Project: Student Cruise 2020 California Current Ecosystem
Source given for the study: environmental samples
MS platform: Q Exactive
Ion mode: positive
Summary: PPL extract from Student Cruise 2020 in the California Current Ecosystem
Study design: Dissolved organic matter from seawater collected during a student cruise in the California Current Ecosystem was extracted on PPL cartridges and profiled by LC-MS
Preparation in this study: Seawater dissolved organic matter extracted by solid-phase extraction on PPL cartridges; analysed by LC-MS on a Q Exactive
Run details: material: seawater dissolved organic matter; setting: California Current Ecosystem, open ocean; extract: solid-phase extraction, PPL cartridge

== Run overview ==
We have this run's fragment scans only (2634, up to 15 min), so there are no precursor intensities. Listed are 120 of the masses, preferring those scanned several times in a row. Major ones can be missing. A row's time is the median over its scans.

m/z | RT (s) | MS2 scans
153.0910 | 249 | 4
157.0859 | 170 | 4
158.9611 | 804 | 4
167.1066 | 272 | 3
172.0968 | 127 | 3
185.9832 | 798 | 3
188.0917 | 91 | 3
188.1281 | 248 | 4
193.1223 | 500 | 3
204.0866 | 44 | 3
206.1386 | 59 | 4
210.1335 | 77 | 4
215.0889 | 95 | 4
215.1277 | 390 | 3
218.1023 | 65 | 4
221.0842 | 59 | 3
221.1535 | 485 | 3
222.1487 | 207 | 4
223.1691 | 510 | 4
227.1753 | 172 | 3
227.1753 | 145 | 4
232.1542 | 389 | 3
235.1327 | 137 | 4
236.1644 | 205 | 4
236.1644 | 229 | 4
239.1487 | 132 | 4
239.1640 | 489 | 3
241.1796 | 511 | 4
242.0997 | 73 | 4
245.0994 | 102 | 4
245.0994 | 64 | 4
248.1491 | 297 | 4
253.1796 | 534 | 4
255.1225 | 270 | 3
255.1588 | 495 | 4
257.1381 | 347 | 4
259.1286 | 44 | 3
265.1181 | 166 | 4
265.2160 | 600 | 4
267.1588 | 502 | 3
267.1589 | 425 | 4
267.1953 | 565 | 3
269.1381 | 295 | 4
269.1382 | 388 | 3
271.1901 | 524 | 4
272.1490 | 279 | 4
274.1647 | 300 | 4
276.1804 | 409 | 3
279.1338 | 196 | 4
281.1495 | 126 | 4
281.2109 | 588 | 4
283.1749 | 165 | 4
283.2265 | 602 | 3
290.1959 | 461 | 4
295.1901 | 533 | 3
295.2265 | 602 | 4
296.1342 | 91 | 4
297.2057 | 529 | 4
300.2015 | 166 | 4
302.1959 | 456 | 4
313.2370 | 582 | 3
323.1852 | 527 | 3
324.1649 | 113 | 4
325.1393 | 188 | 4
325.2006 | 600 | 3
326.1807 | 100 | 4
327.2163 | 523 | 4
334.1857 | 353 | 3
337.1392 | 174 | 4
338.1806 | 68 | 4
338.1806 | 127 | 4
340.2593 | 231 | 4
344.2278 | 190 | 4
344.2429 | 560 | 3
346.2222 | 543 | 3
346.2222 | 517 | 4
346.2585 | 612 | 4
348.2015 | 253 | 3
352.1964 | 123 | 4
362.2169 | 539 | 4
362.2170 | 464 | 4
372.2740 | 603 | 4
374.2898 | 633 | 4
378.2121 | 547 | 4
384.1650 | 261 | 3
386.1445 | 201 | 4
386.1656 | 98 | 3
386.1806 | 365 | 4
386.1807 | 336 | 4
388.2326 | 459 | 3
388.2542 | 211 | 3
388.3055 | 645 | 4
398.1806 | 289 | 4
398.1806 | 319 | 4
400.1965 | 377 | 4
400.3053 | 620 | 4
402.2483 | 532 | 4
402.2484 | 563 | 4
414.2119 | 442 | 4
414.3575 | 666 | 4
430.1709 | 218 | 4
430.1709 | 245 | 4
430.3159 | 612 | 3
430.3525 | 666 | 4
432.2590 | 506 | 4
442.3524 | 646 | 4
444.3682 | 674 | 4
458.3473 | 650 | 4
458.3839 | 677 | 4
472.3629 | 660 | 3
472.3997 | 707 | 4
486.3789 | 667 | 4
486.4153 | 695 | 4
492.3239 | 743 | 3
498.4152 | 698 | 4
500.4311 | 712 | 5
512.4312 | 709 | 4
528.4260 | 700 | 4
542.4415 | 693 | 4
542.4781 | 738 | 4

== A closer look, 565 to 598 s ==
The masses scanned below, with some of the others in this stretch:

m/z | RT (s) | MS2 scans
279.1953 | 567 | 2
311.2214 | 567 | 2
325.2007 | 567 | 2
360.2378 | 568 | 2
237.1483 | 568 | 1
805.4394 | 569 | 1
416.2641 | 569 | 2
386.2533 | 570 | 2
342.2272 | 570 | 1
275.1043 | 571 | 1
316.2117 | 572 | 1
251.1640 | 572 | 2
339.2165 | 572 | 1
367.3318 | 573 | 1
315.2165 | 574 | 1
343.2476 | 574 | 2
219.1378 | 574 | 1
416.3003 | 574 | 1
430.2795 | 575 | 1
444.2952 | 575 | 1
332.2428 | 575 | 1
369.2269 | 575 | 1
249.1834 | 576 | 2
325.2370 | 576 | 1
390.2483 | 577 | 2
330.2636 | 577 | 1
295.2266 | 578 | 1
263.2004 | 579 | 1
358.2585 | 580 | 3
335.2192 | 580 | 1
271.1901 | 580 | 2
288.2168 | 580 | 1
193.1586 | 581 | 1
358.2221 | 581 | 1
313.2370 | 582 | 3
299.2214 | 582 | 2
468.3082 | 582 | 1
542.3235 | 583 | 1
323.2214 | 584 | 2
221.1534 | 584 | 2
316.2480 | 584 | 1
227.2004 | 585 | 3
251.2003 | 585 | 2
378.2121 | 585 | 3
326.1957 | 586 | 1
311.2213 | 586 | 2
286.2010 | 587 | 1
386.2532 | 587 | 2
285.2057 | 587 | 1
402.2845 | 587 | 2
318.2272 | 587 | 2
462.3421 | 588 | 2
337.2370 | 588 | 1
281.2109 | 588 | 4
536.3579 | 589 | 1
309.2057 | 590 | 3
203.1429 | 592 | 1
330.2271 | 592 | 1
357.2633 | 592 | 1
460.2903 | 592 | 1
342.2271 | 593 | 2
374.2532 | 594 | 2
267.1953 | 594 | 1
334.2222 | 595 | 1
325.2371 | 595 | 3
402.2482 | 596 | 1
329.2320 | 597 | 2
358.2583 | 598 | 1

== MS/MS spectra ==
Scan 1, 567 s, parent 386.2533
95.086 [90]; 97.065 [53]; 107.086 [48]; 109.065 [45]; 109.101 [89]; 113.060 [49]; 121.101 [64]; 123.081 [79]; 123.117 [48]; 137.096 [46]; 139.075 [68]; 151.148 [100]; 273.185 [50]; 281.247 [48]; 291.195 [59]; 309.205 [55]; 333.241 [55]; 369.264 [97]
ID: Likely formula C20H32O6 ([M+NH4]+, ion C20H36NO6+).
Fragment ions: 95.086 = C7H11+ | 97.065 = C6H9O+ | 107.086 = C8H11+ | 109.065 = C7H9O+ | 109.101 = C8H13+ | 113.060 = C6H9O2+ | 123.117 = C9H15+ | 139.075 = C8H11O2+ | 151.148 = C11H19+ | 273.185 = C18H25O2+ | 281.247 = C18H33O2+ (C2H3NO4 lost) | 291.195 = C18H27O3+

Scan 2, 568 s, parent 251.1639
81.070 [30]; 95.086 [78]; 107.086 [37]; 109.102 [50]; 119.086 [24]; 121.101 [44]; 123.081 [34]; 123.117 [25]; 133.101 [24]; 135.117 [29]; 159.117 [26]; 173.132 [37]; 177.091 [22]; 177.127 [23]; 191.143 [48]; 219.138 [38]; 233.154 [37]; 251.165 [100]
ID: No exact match. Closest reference: 5-hydroxyculmorin, CC1(C)C(O)CCC2(C)C3C(O)CC2(C)C(O)C31 ([M+H-H2O]+ 237.1849), shifted by +13.9793 (+O -H2). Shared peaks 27, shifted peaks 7. Ion formula C15H23O3+. Most simply CH2 oxidized to a carbonyl, position undetermined. The link is tentative.
Fragment ions: 81.070 = C6H9+ (C9H14O3 lost) | 95.086 = C7H11+ (C8H12O3 lost) | 107.086 = C8H11+ (C7H12O3 lost) | 109.102 = C8H13+ (C7H10O3 lost) | 119.086 = C9H11+ (C6H12O3 lost) | 123.117 = C9H15+ (C6H8O3 lost) | 135.117 = C10H15+ (C5H8O3 lost) | 159.117 = C12H15+ (C3H8O3 lost) | 173.132 = C13H17+ (C2H6O3 lost) | 177.091 = C11H13O2+ (C4H10O lost) | 191.143 = C13H19O+ (C2H4O2 lost) | 233.154 = C15H21O2+ (H2O lost) | 251.165 = C15H23O3+ precursor

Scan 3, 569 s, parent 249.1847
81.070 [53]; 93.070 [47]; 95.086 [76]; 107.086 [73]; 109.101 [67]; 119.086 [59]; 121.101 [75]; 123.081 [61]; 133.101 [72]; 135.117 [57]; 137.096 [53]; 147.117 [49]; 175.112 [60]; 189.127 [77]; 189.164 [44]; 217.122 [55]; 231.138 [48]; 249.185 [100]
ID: The ion is C16H25O2+.
Fragment ions: 81.070 = C6H9+ (C10H16O2 lost) | 93.070 = C7H9+ (C9H16O2 lost) | 95.086 = C7H11+ (C9H14O2 lost) | 107.086 = C8H11+ (C8H14O2 lost) | 109.101 = C8H13+ (C8H12O2 lost) | 119.086 = C9H11+ (C7H14O2 lost) | 135.117 = C10H15+ (C6H10O2 lost) | 147.117 = C11H15+ (C5H10O2 lost) | 175.112 = C12H15O+ (C4H10O lost) | 189.127 = C13H17O+ (C3H8O lost) | 189.164 = C14H21+ (C2H4O2 lost) | 249.185 = C16H25O2+ precursor

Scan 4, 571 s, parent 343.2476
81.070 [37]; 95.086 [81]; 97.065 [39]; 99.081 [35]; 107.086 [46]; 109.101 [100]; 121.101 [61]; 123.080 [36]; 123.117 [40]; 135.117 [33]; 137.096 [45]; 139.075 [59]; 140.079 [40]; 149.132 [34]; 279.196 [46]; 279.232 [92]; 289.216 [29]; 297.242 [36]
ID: Likely formula C19H34O5 ([M+H]+, ion C19H35O5+).
Fragment ions: 81.070 = C6H9+ | 95.086 = C7H11+ | 97.065 = C6H9O+ | 99.081 = C6H11O+ | 107.086 = C8H11+ | 109.101 = C8H13+ | 123.117 = C9H15+ | 135.117 = C10H15+ | 139.075 = C8H11O2+ | 149.132 = C11H17+ (C8H18O5 lost) | 279.196 = C17H27O3+ | 279.232 = C18H31O2+ (CH2O2 + H2O lost) | 289.216 = C19H29O2+ (3 H2O lost) | 297.242 = C18H33O3+ (CH2O2 lost)

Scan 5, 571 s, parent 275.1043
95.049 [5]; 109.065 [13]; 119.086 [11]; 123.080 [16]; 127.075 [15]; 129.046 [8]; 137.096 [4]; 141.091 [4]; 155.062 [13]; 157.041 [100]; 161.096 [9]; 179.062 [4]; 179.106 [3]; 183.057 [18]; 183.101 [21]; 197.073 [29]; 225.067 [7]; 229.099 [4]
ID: Likely formula C14H20O3 ([M+K]+, ion C14H20KO3+). This ion alone may not settle the call.
Fragment ions: 95.049 = C6H7O+ (C8H13KO2 lost) | 109.065 = C7H9O+ (C7H11KO2 lost) | 119.086 = C9H11+ (C5H9KO3 lost) | 127.075 = C7H11O2+ (C7H9KO lost) | 157.041 = C9H10K+ (C5H10O3 lost) | 161.096 = C11H13O+ (C3H7KO2 lost) | 183.057 = C11H12K+ (C3H8O3 lost) | 183.101 = C10H15O3+ (C4H5K lost) | 197.073 = C12H14K+ (C2H6O3 lost) | 225.067 = C13H14KO+ | 229.099 = C13H18KO+ (CH2O2 lost)

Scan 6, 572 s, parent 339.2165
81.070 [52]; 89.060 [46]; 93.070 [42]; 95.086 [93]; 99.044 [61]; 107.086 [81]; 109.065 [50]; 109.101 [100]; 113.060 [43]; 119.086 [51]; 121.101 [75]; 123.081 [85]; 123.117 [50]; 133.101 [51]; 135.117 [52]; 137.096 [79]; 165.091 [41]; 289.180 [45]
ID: The ion is C19H31O5+.
Fragment ions: 81.070 = C6H9+ | 93.070 = C7H9+ | 95.086 = C7H11+ | 99.044 = C5H7O2+ | 107.086 = C8H11+ | 109.065 = C7H9O+ | 109.101 = C8H13+ | 113.060 = C6H9O2+ | 119.086 = C9H11+ | 123.117 = C9H15+ | 135.117 = C10H15+ | 165.091 = C10H13O2+ (C9H18O3 lost) | 289.180 = C18H25O3+

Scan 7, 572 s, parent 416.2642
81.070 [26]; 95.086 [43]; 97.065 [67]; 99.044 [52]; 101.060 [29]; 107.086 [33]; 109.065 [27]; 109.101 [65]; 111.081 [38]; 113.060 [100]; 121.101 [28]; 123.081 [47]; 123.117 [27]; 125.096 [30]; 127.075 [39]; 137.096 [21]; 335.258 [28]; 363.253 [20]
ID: Likely formula C21H34O7 ([M+NH4]+, ion C21H38NO7+).
Fragment ions: 81.070 = C6H9+ | 95.086 = C7H11+ | 97.065 = C6H9O+ | 99.044 = C5H7O2+ | 101.060 = C5H9O2+ | 107.086 = C8H11+ | 109.065 = C7H9O+ | 109.101 = C8H13+ | 111.081 = C7H11O+ | 113.060 = C6H9O2+ | 123.117 = C9H15+ | 125.096 = C8H13O+ | 127.075 = C7H11O2+

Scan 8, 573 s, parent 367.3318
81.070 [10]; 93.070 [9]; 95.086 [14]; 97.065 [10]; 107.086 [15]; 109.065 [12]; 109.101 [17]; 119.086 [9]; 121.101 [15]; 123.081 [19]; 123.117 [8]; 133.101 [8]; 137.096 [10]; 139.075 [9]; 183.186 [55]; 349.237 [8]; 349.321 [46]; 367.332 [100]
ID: The ion is C22H43N2O2+. This scan alone may not settle the call.
Fragment ions: 81.070 = C6H9+ | 93.070 = C7H9+ | 95.086 = C7H11+ | 97.065 = C6H9O+ | 107.086 = C8H11+ | 109.065 = C7H9O+ | 109.101 = C8H13+ | 119.086 = C9H11+ | 123.117 = C9H15+ | 139.075 = C8H11O2+ | 183.186 = C11H23N2+ (C11H20O2 lost) | 349.321 = C22H41N2O+ (H2O lost) | 367.332 = C22H43N2O2+ precursor

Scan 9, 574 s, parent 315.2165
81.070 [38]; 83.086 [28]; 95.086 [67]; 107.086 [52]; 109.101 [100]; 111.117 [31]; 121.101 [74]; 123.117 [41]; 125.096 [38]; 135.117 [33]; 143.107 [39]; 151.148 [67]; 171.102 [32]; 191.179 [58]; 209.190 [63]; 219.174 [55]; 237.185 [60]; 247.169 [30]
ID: Likely formula C17H30O5 ([M+H]+, ion C17H31O5+).
Fragment ions: 81.070 = C6H9+ | 83.086 = C6H11+ | 95.086 = C7H11+ | 107.086 = C8H11+ | 109.101 = C8H13+ | 111.117 = C8H15+ | 123.117 = C9H15+ (C8H16O5 lost) | 125.096 = C8H13O+ (C9H18O4 lost) | 135.117 = C10H15+ (C7H16O5 lost) | 143.107 = C8H15O2+ (C9H16O3 lost) | 151.148 = C11H19+ (C6H12O5 lost) | 171.102 = C9H15O3+ (C8H16O2 lost) | 191.179 = C14H23+ (C3H8O5 lost) | 209.190 = C14H25O+ (C3H6O4 lost) | 219.174 = C15H23O+ | 237.185 = C15H25O2+ (C2H6O3 lost) | 247.169 = C16H23O2+

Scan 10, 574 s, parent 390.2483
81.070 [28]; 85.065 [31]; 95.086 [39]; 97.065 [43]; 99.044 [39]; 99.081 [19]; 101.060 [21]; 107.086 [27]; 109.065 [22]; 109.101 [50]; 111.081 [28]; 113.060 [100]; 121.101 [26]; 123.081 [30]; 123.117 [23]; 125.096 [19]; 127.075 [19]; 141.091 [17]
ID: Likely formula C19H32O7 ([M+NH4]+, ion C19H36NO7+).
Fragment ions: 81.070 = C6H9+ | 85.065 = C5H9O+ | 95.086 = C7H11+ | 97.065 = C6H9O+ | 99.044 = C5H7O2+ | 99.081 = C6H11O+ | 101.060 = C5H9O2+ | 107.086 = C8H11+ | 109.065 = C7H9O+ | 109.101 = C8H13+ | 111.081 = C7H11O+ | 113.060 = C6H9O2+ | 123.117 = C9H15+ | 125.096 = C8H13O+ | 127.075 = C7H11O2+ | 141.091 = C8H13O2+

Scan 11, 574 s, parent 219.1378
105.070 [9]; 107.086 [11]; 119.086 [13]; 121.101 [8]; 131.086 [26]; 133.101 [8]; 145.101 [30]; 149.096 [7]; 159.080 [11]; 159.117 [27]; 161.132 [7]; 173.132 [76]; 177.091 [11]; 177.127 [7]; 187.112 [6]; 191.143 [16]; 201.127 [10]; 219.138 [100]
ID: The ion is C14H19O2+.
Fragment ions: 105.070 = C8H9+ (C6H10O2 lost) | 107.086 = C8H11+ (C6H8O2 lost) | 119.086 = C9H11+ (C5H8O2 lost) | 131.086 = C10H11+ (C4H8O2 lost) | 145.101 = C11H13+ (C3H6O2 lost) | 149.096 = C10H13O+ (C4H6O lost) | 159.080 = C11H11O+ (C3H8O lost) | 159.117 = C12H15+ (C2H4O2 lost) | 161.132 = C12H17+ (C2H2O2 lost) | 173.132 = C13H17+ (CH2O2 lost) | 177.091 = C11H13O2+ (C3H6 lost) | 177.127 = C12H17O+ (C2H2O lost) | 187.112 = C13H15O+ (CH4O lost) | 191.143 = C13H19O+ (CO lost) | 201.127 = C14H17O+ (H2O lost) | 219.138 = C14H19O2+ precursor

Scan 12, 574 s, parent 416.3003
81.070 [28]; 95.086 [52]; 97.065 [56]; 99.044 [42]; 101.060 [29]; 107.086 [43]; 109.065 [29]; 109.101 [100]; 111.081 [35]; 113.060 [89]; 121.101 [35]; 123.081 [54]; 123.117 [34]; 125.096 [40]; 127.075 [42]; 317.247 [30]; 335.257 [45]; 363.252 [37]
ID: Likely formula C22H38O6 ([M+NH4]+, ion C22H42NO6+).
Fragment ions: 81.070 = C6H9+ | 95.086 = C7H11+ | 97.065 = C6H9O+ | 99.044 = C5H7O2+ | 101.060 = C5H9O2+ | 107.086 = C8H11+ | 109.065 = C7H9O+ | 109.101 = C8H13+ | 111.081 = C7H11O+ | 113.060 = C6H9O2+ | 123.117 = C9H15+ | 125.096 = C8H13O+ | 127.075 = C7H11O2+ | 317.247 = C21H33O2+ | 335.257 = C21H35O3+ | 363.252 = C22H35O4+ (2 H2O + NH3 lost)

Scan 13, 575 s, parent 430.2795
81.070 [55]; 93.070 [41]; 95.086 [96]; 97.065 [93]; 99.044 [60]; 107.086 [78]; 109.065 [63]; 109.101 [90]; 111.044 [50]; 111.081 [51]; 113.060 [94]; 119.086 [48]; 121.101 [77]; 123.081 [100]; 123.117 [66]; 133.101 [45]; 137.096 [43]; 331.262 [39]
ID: Ion formula probably C22H40NO7+.
Fragment ions: 81.070 = C6H9+ | 93.070 = C7H9+ | 95.086 = C7H11+ | 97.065 = C6H9O+ | 99.044 = C5H7O2+ | 107.086 = C8H11+ | 109.065 = C7H9O+ | 109.101 = C8H13+ | 111.044 = C6H7O2+ | 111.081 = C7H11O+ | 113.060 = C6H9O2+ | 119.086 = C9H11+ | 123.117 = C9H15+

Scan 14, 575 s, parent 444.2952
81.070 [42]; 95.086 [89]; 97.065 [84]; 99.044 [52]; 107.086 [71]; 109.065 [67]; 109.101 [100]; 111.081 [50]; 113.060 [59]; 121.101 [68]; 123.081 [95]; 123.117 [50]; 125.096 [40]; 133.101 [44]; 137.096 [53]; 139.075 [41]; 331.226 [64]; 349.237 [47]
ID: Ion formula probably C23H42NO7+.
Fragment ions: 81.070 = C6H9+ | 95.086 = C7H11+ | 97.065 = C6H9O+ | 99.044 = C5H7O2+ | 107.086 = C8H11+ | 109.065 = C7H9O+ | 109.101 = C8H13+ | 111.081 = C7H11O+ | 113.060 = C6H9O2+ | 123.117 = C9H15+ | 125.096 = C8H13O+ | 139.075 = C8H11O2+ | 331.226 = C21H31O3+ | 349.237 = C21H33O4+

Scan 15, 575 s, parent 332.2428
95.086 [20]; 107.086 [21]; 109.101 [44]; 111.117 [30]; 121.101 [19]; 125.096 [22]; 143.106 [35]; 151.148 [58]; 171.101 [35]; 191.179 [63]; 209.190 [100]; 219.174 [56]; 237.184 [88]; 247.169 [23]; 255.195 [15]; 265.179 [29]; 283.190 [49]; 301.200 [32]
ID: Elutes with scan 9, and together they fit one molecule, C17H30O5, as [M+H]+ there and [M+NH4]+ here. The ion is then C17H34NO5+.
Fragment ions: 95.086 = C7H11+ | 107.086 = C8H11+ | 109.101 = C8H13+ | 111.117 = C8H15+ | 125.096 = C8H13O+ | 143.106 = C8H15O2+ (C9H19NO3 lost) | 151.148 = C11H19+ (C6H15NO5 lost) | 171.101 = C9H15O3+ (C8H19NO2 lost) | 191.179 = C14H23+ | 209.190 = C14H25O+ (C3H9NO4 lost) | 219.174 = C15H23O+ | 237.184 = C15H25O2+ | 247.169 = C16H23O2+ | 255.195 = C15H27O3+ (C2H7NO2 lost) | 265.179 = C16H25O3+ | 283.190 = C16H27O4+

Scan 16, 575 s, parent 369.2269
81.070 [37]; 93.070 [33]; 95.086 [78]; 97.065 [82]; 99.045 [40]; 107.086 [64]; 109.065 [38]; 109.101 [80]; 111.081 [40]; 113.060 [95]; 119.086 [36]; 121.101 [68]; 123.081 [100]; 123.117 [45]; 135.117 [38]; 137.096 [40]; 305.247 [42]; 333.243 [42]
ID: Ion formula probably C20H33O6+. This ion alone may not settle the call.
Fragment ions: 81.070 = C6H9+ | 93.070 = C7H9+ | 95.086 = C7H11+ | 97.065 = C6H9O+ | 99.045 = C5H7O2+ | 107.086 = C8H11+ | 109.065 = C7H9O+ | 109.101 = C8H13+ | 111.081 = C7H11O+ | 113.060 = C6H9O2+ | 119.086 = C9H11+ | 123.117 = C9H15+ | 135.117 = C10H15+

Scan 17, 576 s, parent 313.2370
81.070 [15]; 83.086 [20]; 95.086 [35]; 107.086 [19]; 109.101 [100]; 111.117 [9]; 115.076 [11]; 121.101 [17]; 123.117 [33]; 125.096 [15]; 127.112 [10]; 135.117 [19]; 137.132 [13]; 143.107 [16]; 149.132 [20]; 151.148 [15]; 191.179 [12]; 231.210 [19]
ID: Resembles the [M+H]+ spectrum of Nephrosteranic acid (CCCCCCCCCCCC1OC(=O)C(C)C1C(=O)O, m/z 299.2217); the precursor differs by +CH2. (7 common, 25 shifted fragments) Ion C18H33O4+, neutral C18H32O4. The scaffold is a hypothesis.
Fragment ions: 81.070 = C6H9+ | 83.086 = C6H11+ | 95.086 = C7H11+ | 107.086 = C8H11+ | 109.101 = C8H13+ | 111.117 = C8H15+ | 123.117 = C9H15+ (C9H18O4 lost) | 125.096 = C8H13O+ (C10H20O3 lost) | 135.117 = C10H15+ (C8H18O4 lost) | 137.132 = C10H17+ (C8H16O4 lost) | 149.132 = C11H17+ (C7H16O4 lost) | 151.148 = C11H19+ (C7H14O4 lost) | 191.179 = C14H23+ (C4H10O4 lost) | 231.210 = C17H27+

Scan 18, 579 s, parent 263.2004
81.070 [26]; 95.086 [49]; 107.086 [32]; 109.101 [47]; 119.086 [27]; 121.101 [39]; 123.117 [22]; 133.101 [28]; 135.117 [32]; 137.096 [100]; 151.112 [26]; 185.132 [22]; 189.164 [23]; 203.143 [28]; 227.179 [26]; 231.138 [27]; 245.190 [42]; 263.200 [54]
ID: The ion is C17H27O2+. Possibly formed in the source.
Fragment ions: 81.070 = C6H9+ (C11H18O2 lost) | 95.086 = C7H11+ (C10H16O2 lost) | 107.086 = C8H11+ (C9H16O2 lost) | 109.101 = C8H13+ (C9H14O2 lost) | 119.086 = C9H11+ (C8H16O2 lost) | 123.117 = C9H15+ (C8H12O2 lost) | 135.117 = C10H15+ (C7H12O2 lost) | 151.112 = C10H15O+ (C7H12O lost) | 185.132 = C14H17+ | 189.164 = C14H21+ (C3H6O2 lost) | 203.143 = C14H19O+ (C3H8O lost) | 227.179 = C17H23+ (2 H2O lost) | 245.190 = C17H25O+ (H2O lost) | 263.200 = C17H27O2+ precursor

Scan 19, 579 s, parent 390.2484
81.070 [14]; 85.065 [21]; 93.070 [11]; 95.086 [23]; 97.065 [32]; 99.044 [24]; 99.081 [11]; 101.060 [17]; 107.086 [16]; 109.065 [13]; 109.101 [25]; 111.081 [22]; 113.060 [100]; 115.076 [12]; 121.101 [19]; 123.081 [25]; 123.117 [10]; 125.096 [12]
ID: Likely formula C19H32O7 ([M+NH4]+, ion C19H36NO7+).
Fragment ions: 81.070 = C6H9+ | 85.065 = C5H9O+ | 93.070 = C7H9+ | 95.086 = C7H11+ | 97.065 = C6H9O+ | 99.044 = C5H7O2+ | 99.081 = C6H11O+ | 101.060 = C5H9O2+ | 107.086 = C8H11+ | 109.065 = C7H9O+ | 109.101 = C8H13+ | 111.081 = C7H11O+ | 113.060 = C6H9O2+ | 115.076 = C6H11O2+ | 123.117 = C9H15+ | 125.096 = C8H13O+

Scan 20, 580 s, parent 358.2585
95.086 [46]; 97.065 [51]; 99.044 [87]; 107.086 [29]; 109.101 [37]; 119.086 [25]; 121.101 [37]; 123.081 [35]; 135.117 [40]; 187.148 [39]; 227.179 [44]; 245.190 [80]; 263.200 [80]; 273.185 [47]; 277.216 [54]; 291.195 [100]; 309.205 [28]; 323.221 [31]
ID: The ion is C19H36NO5+.
Fragment ions: 95.086 = C7H11+ | 97.065 = C6H9O+ | 99.044 = C5H7O2+ | 107.086 = C8H11+ | 109.101 = C8H13+ | 119.086 = C9H11+ | 135.117 = C10H15+ | 187.148 = C14H19+ | 227.179 = C17H23+ | 245.190 = C17H25O+ | 263.200 = C17H27O2+ | 273.185 = C18H25O2+ | 277.216 = C18H29O2+ | 291.195 = C18H27O3+ | 323.221 = C19H31O4+ (H2O + NH3 lost)

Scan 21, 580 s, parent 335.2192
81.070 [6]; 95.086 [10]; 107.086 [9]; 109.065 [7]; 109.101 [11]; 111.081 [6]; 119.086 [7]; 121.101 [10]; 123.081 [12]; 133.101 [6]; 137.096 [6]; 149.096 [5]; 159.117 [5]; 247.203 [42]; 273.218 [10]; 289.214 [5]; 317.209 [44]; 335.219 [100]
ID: Elutes with scan 17, and together they fit one molecule, C18H32O4, as [M+H]+ there and [M+Na]+ here. So this ion is probably C18H32NaO4+.
Fragment ions: 81.070 = C6H9+ | 95.086 = C7H11+ | 107.086 = C8H11+ | 109.065 = C7H9O+ | 109.101 = C8H13+ | 111.081 = C7H11O+ | 119.086 = C9H11+ | 149.096 = C10H13O+ | 159.117 = C12H15+ | 247.203 = C15H28NaO+ (C3H4O3 lost) | 273.218 = C17H30NaO+ (CH2O3 lost) | 289.214 = C17H30NaO2+ (CH2O2 lost) | 317.209 = C18H30NaO3+ (H2O lost) | 335.219 = C18H32NaO4+ precursor

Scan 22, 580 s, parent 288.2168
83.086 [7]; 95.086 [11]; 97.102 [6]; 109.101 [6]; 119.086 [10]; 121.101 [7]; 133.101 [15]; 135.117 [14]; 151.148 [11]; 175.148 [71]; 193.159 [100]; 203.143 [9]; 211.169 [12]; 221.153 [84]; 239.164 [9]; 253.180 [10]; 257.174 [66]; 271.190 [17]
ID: The ion is C15H30NO4+.
Fragment ions: 83.086 = C6H11+ | 95.086 = C7H11+ (C8H19NO4 lost) | 97.102 = C7H13+ (C8H17NO4 lost) | 109.101 = C8H13+ (C7H17NO4 lost) | 119.086 = C9H11+ | 135.117 = C10H15+ | 151.148 = C11H19+ (C4H11NO4 lost) | 175.148 = C13H19+ | 193.159 = C13H21O+ | 203.143 = C14H19O+ | 211.169 = C13H23O2+ (C2H7NO2 lost) | 221.153 = C14H21O2+ | 239.164 = C14H23O3+ | 253.180 = C15H25O3+ (H2O + NH3 lost) | 257.174 = C14H25O4+ (CH5N lost) | 271.190 = C15H27O4+ (NH3 lost)

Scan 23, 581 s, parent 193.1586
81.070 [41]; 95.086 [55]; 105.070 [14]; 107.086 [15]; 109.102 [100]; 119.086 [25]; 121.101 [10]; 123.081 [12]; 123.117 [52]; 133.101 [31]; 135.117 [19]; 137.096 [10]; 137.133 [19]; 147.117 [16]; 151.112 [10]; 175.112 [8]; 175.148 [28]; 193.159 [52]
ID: The ion is C13H21O+.
Fragment ions: 81.070 = C6H9+ (C7H12O lost) | 95.086 = C7H11+ (C6H10O lost) | 105.070 = C8H9+ (C5H12O lost) | 107.086 = C8H11+ (C5H10O lost) | 109.102 = C8H13+ (C5H8O lost) | 119.086 = C9H11+ (C4H10O lost) | 123.117 = C9H15+ (C4H6O lost) | 135.117 = C10H15+ (C3H6O lost) | 137.133 = C10H17+ (C3H4O lost) | 147.117 = C11H15+ (C2H6O lost) | 151.112 = C10H15O+ (C3H6 lost) | 175.148 = C13H19+ (H2O lost) | 193.159 = C13H21O+ precursor

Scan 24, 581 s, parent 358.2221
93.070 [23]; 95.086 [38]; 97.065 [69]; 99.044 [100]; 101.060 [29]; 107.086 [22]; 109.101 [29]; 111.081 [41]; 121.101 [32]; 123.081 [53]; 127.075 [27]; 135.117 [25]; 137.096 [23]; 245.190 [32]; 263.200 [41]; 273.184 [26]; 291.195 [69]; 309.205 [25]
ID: Likely formula C18H28O6 ([M+NH4]+, ion C18H32NO6+). This scan alone may not settle the call.
Fragment ions: 93.070 = C7H9+ | 95.086 = C7H11+ | 97.065 = C6H9O+ | 99.044 = C5H7O2+ | 101.060 = C5H9O2+ | 107.086 = C8H11+ | 109.101 = C8H13+ | 111.081 = C7H11O+ | 127.075 = C7H11O2+ | 135.117 = C10H15+ | 245.190 = C17H25O+ | 263.200 = C17H27O2+ (CH5NO4 lost)

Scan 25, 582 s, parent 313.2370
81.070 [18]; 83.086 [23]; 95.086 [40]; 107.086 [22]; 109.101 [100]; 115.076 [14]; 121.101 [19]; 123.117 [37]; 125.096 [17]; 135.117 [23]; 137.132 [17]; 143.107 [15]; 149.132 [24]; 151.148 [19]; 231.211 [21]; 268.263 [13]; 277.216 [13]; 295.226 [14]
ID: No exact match. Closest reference: Nephrosteranic acid, CCCCCCCCCCCC1OC(=O)C(C)C1C(=O)O ([M+H]+ 299.2217), shifted by +14.0157 (+CH2). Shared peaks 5, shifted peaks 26. Ion C18H33O4+, neutral C18H32O4. The formula is firmer than the structure.
Fragment ions: 81.070 = C6H9+ | 83.086 = C6H11+ | 95.086 = C7H11+ | 107.086 = C8H11+ | 109.101 = C8H13+ | 123.117 = C9H15+ (C9H18O4 lost) | 125.096 = C8H13O+ (C10H20O3 lost) | 135.117 = C10H15+ (C8H18O4 lost) | 137.132 = C10H17+ (C8H16O4 lost) | 149.132 = C11H17+ (C7H16O4 lost) | 151.148 = C11H19+ (C7H14O4 lost) | 231.211 = C17H27+ | 277.216 = C18H29O2+ (2 H2O lost) | 295.226 = C18H31O3+ (H2O lost)

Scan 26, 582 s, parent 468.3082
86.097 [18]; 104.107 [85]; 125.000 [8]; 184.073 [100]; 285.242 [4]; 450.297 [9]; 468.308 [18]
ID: Level 3: LPC 14:0 | C22H46NO7P | [M+H]+.
Fragment ions: 86.097 = C5H12N+ | 104.107 = C5H14NO+ | 125.000 = C2H6O4P+ | 184.073 = C5H15NO4P+ | 450.297 = C22H45NO6P+ (H2O lost) | 468.308 = C22H47NO7P+ precursor

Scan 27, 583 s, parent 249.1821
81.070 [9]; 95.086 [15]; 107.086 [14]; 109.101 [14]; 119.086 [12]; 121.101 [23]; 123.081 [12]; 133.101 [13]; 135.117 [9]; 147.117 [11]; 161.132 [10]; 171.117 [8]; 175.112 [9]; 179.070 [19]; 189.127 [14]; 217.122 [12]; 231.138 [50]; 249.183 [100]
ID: Ion formula probably C14H26NaO2+.
Fragment ions: 81.070 = C6H9+ (C8H17NaO2 lost) | 95.086 = C7H11+ (C7H15NaO2 lost) | 107.086 = C8H11+ | 109.101 = C8H13+ (C6H13NaO2 lost) | 119.086 = C9H11+ | 135.117 = C10H15+ | 147.117 = C11H15+ | 161.132 = C12H17+ | 249.183 = C14H26NaO2+ precursor

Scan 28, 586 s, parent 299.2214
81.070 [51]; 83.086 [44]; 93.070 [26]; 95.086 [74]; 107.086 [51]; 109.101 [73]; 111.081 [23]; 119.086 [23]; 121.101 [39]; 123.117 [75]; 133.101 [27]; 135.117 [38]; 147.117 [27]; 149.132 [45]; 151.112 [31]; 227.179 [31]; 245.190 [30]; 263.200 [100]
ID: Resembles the [M+H]+ spectrum of 8-hydroxy-8-(3-octyloxiran-2-yl)octanoic acid (CCCCCCCCC1OC1C(O)CCCCCCC(=O)O, m/z 315.2530); the precursor differs by -CH4. 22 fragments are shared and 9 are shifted. That gives C17H30O4 ([M+H]+). The formula is firmer than the structure.
Fragment ions: 81.070 = C6H9+ | 83.086 = C6H11+ | 93.070 = C7H9+ | 95.086 = C7H11+ | 107.086 = C8H11+ (C9H20O4 lost) | 109.101 = C8H13+ (C9H18O4 lost) | 111.081 = C7H11O+ (C10H20O3 lost) | 119.086 = C9H11+ | 123.117 = C9H15+ (C8H16O4 lost) | 135.117 = C10H15+ (C7H16O4 lost) | 147.117 = C11H15+ | 149.132 = C11H17+ (C6H14O4 lost) | 151.112 = C10H15O+ (C7H16O3 lost) | 227.179 = C17H23+ | 245.190 = C17H25O+ (3 H2O lost) | 263.200 = C17H27O2+ (2 H2O lost)

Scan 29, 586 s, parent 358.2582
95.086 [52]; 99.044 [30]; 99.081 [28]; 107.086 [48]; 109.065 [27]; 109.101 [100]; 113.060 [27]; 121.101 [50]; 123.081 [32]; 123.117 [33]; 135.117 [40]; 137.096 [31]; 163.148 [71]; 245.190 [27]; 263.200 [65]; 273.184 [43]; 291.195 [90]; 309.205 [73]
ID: Likely formula C19H32O5 ([M+NH4]+, ion C19H36NO5+).
Fragment ions: 95.086 = C7H11+ | 99.044 = C5H7O2+ | 99.081 = C6H11O+ | 107.086 = C8H11+ | 109.065 = C7H9O+ | 109.101 = C8H13+ | 113.060 = C6H9O2+ | 123.117 = C9H15+ | 135.117 = C10H15+ | 163.148 = C12H19+ (C7H17NO5 lost) | 245.190 = C17H25O+ | 263.200 = C17H27O2+ | 273.184 = C18H25O2+ | 291.195 = C18H27O3+ | 309.205 = C18H29O4+

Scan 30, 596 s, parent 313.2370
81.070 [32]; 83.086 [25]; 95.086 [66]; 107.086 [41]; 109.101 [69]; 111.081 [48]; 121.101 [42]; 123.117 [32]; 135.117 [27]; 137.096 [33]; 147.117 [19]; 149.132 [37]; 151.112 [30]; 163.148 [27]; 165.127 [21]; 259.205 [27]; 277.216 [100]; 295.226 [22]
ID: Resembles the [M+H-H2O]+ spectrum of FA 18:2;O3 (m/z 311.2217); the precursor differs by +H2. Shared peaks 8, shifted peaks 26. Ion formula C18H33O4+. Reads as two more hydrogens (a reduced form). Treat the relationship as a lead only.
Fragment ions: 81.070 = C6H9+ | 83.086 = C6H11+ | 95.086 = C7H11+ | 107.086 = C8H11+ | 109.101 = C8H13+ | 111.081 = C7H11O+ | 123.117 = C9H15+ (C9H18O4 lost) | 135.117 = C10H15+ (C8H18O4 lost) | 147.117 = C11H15+ | 149.132 = C11H17+ (C7H16O4 lost) | 151.112 = C10H15O+ (C8H18O3 lost) | 163.148 = C12H19+ (C6H14O4 lost) | 165.127 = C11H17O+ (C7H16O3 lost) | 259.205 = C18H27O+ (3 H2O lost) | 277.216 = C18H29O2+ (2 H2O lost)

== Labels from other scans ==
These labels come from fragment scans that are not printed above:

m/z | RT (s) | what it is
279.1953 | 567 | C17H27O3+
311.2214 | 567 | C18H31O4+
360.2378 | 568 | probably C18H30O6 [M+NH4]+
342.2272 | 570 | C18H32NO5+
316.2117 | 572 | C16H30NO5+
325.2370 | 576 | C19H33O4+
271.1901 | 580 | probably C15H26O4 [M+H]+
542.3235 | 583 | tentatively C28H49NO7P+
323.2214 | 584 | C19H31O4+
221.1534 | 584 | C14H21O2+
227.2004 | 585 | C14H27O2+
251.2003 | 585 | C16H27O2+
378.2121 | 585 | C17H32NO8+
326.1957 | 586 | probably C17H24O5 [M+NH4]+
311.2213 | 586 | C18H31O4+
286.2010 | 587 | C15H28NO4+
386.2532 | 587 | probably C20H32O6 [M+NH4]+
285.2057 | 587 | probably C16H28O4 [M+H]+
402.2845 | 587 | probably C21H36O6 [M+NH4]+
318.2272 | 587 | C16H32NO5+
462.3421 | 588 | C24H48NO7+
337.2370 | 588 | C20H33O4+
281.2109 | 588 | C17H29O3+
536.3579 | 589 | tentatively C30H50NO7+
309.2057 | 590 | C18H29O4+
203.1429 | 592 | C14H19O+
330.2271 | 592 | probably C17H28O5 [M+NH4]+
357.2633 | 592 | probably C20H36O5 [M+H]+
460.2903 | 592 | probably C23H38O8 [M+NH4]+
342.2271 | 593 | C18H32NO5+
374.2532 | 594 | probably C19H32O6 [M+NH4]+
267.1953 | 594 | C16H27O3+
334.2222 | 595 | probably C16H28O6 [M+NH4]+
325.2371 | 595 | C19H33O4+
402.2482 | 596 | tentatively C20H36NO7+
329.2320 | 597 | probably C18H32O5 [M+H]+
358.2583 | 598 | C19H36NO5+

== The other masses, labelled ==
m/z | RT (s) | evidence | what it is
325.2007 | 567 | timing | probably [M+H-H2O]+ of the molecule that gives 360.2378 (C18H30O6)
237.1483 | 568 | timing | probably [M+H]+ of the molecule that gives 275.1043 (C14H20O3)
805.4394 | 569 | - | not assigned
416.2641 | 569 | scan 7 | probably C21H34O7 [M+NH4]+
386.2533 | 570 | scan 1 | probably C20H32O6 [M+NH4]+
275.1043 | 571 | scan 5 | probably C14H20O3 [M+K]+
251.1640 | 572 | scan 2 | C15H23O3+
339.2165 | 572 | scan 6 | C19H31O5+
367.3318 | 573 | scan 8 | probably C22H43N2O2+
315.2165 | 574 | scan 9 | probably C17H30O5 [M+H]+
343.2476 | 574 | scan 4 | probably C19H34O5 [M+H]+
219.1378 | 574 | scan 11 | C14H19O2+
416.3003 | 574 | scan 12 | probably C22H38O6 [M+NH4]+
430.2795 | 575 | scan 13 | tentatively C22H40NO7+
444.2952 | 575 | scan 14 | tentatively C23H42NO7+
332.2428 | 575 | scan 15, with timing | probably [M+NH4]+ of the molecule that gives 315.2165 (C17H30O5)
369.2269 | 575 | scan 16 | tentatively C20H33O6+
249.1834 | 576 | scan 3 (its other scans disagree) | C16H25O2+
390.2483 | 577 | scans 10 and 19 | probably C19H32O7 [M+NH4]+
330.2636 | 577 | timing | probably [M+NH4]+ of the molecule that gives 313.2370 (C18H32O4)
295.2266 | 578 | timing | probably [M+H-H2O]+ of the molecule that gives 313.2370 (C18H32O4)
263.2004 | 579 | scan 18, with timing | probably [M+H-2H2O]+ of the molecule that gives 299.2214 (C17H30O4)
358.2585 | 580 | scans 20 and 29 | probably C19H32O5 [M+NH4]+
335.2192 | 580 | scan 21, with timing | probably [M+Na]+ of the molecule that gives 313.2370 (C18H32O4)
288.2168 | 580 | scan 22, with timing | probably [M+NH4]+ of the molecule that gives 271.1901 (C15H26O4)
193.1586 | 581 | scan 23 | C13H21O+
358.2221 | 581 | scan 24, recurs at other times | probably C18H28O6 [M+NH4]+ (perhaps background, or a peak's tail)
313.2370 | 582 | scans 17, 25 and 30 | probably C18H32O4 [M+H]+
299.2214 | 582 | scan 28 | probably C17H30O4 [M+H]+
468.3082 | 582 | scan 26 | LPC 14:0, C22H46NO7P [M+H]+
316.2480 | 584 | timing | probably [M+NH4]+ of the molecule that gives 299.2214 (C17H30O4)

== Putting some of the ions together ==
- At 568 s, 2 masses probably come from one molecule, C18H30O6: 360.2378 [M+NH4]+ and 325.2007 [M+H-H2O]+.
- At 571 s, 2 masses probably come from one molecule, C14H20O3: 275.1043 [M+K]+ and 237.1483 [M+H]+.
- At 574 s, 2 masses probably come from one molecule, C17H30O5: 315.2165 [M+H]+ and 332.2428 [M+NH4]+.
- At 580 s, 2 masses probably come from one molecule, C15H26O4: 271.1901 [M+H]+ and 288.2168 [M+NH4]+.
- At 582 s, 4 masses probably come from one molecule, C18H32O4: 313.2370 [M+H]+, 335.2192 [M+Na]+, 330.2636 [M+NH4]+ and 295.2266 [M+H-H2O]+.
- At 582 s, 3 masses probably come from one molecule, C17H30O4: 299.2214 [M+H]+, 316.2480 [M+NH4]+ and 263.2004 [M+H-2H2O]+.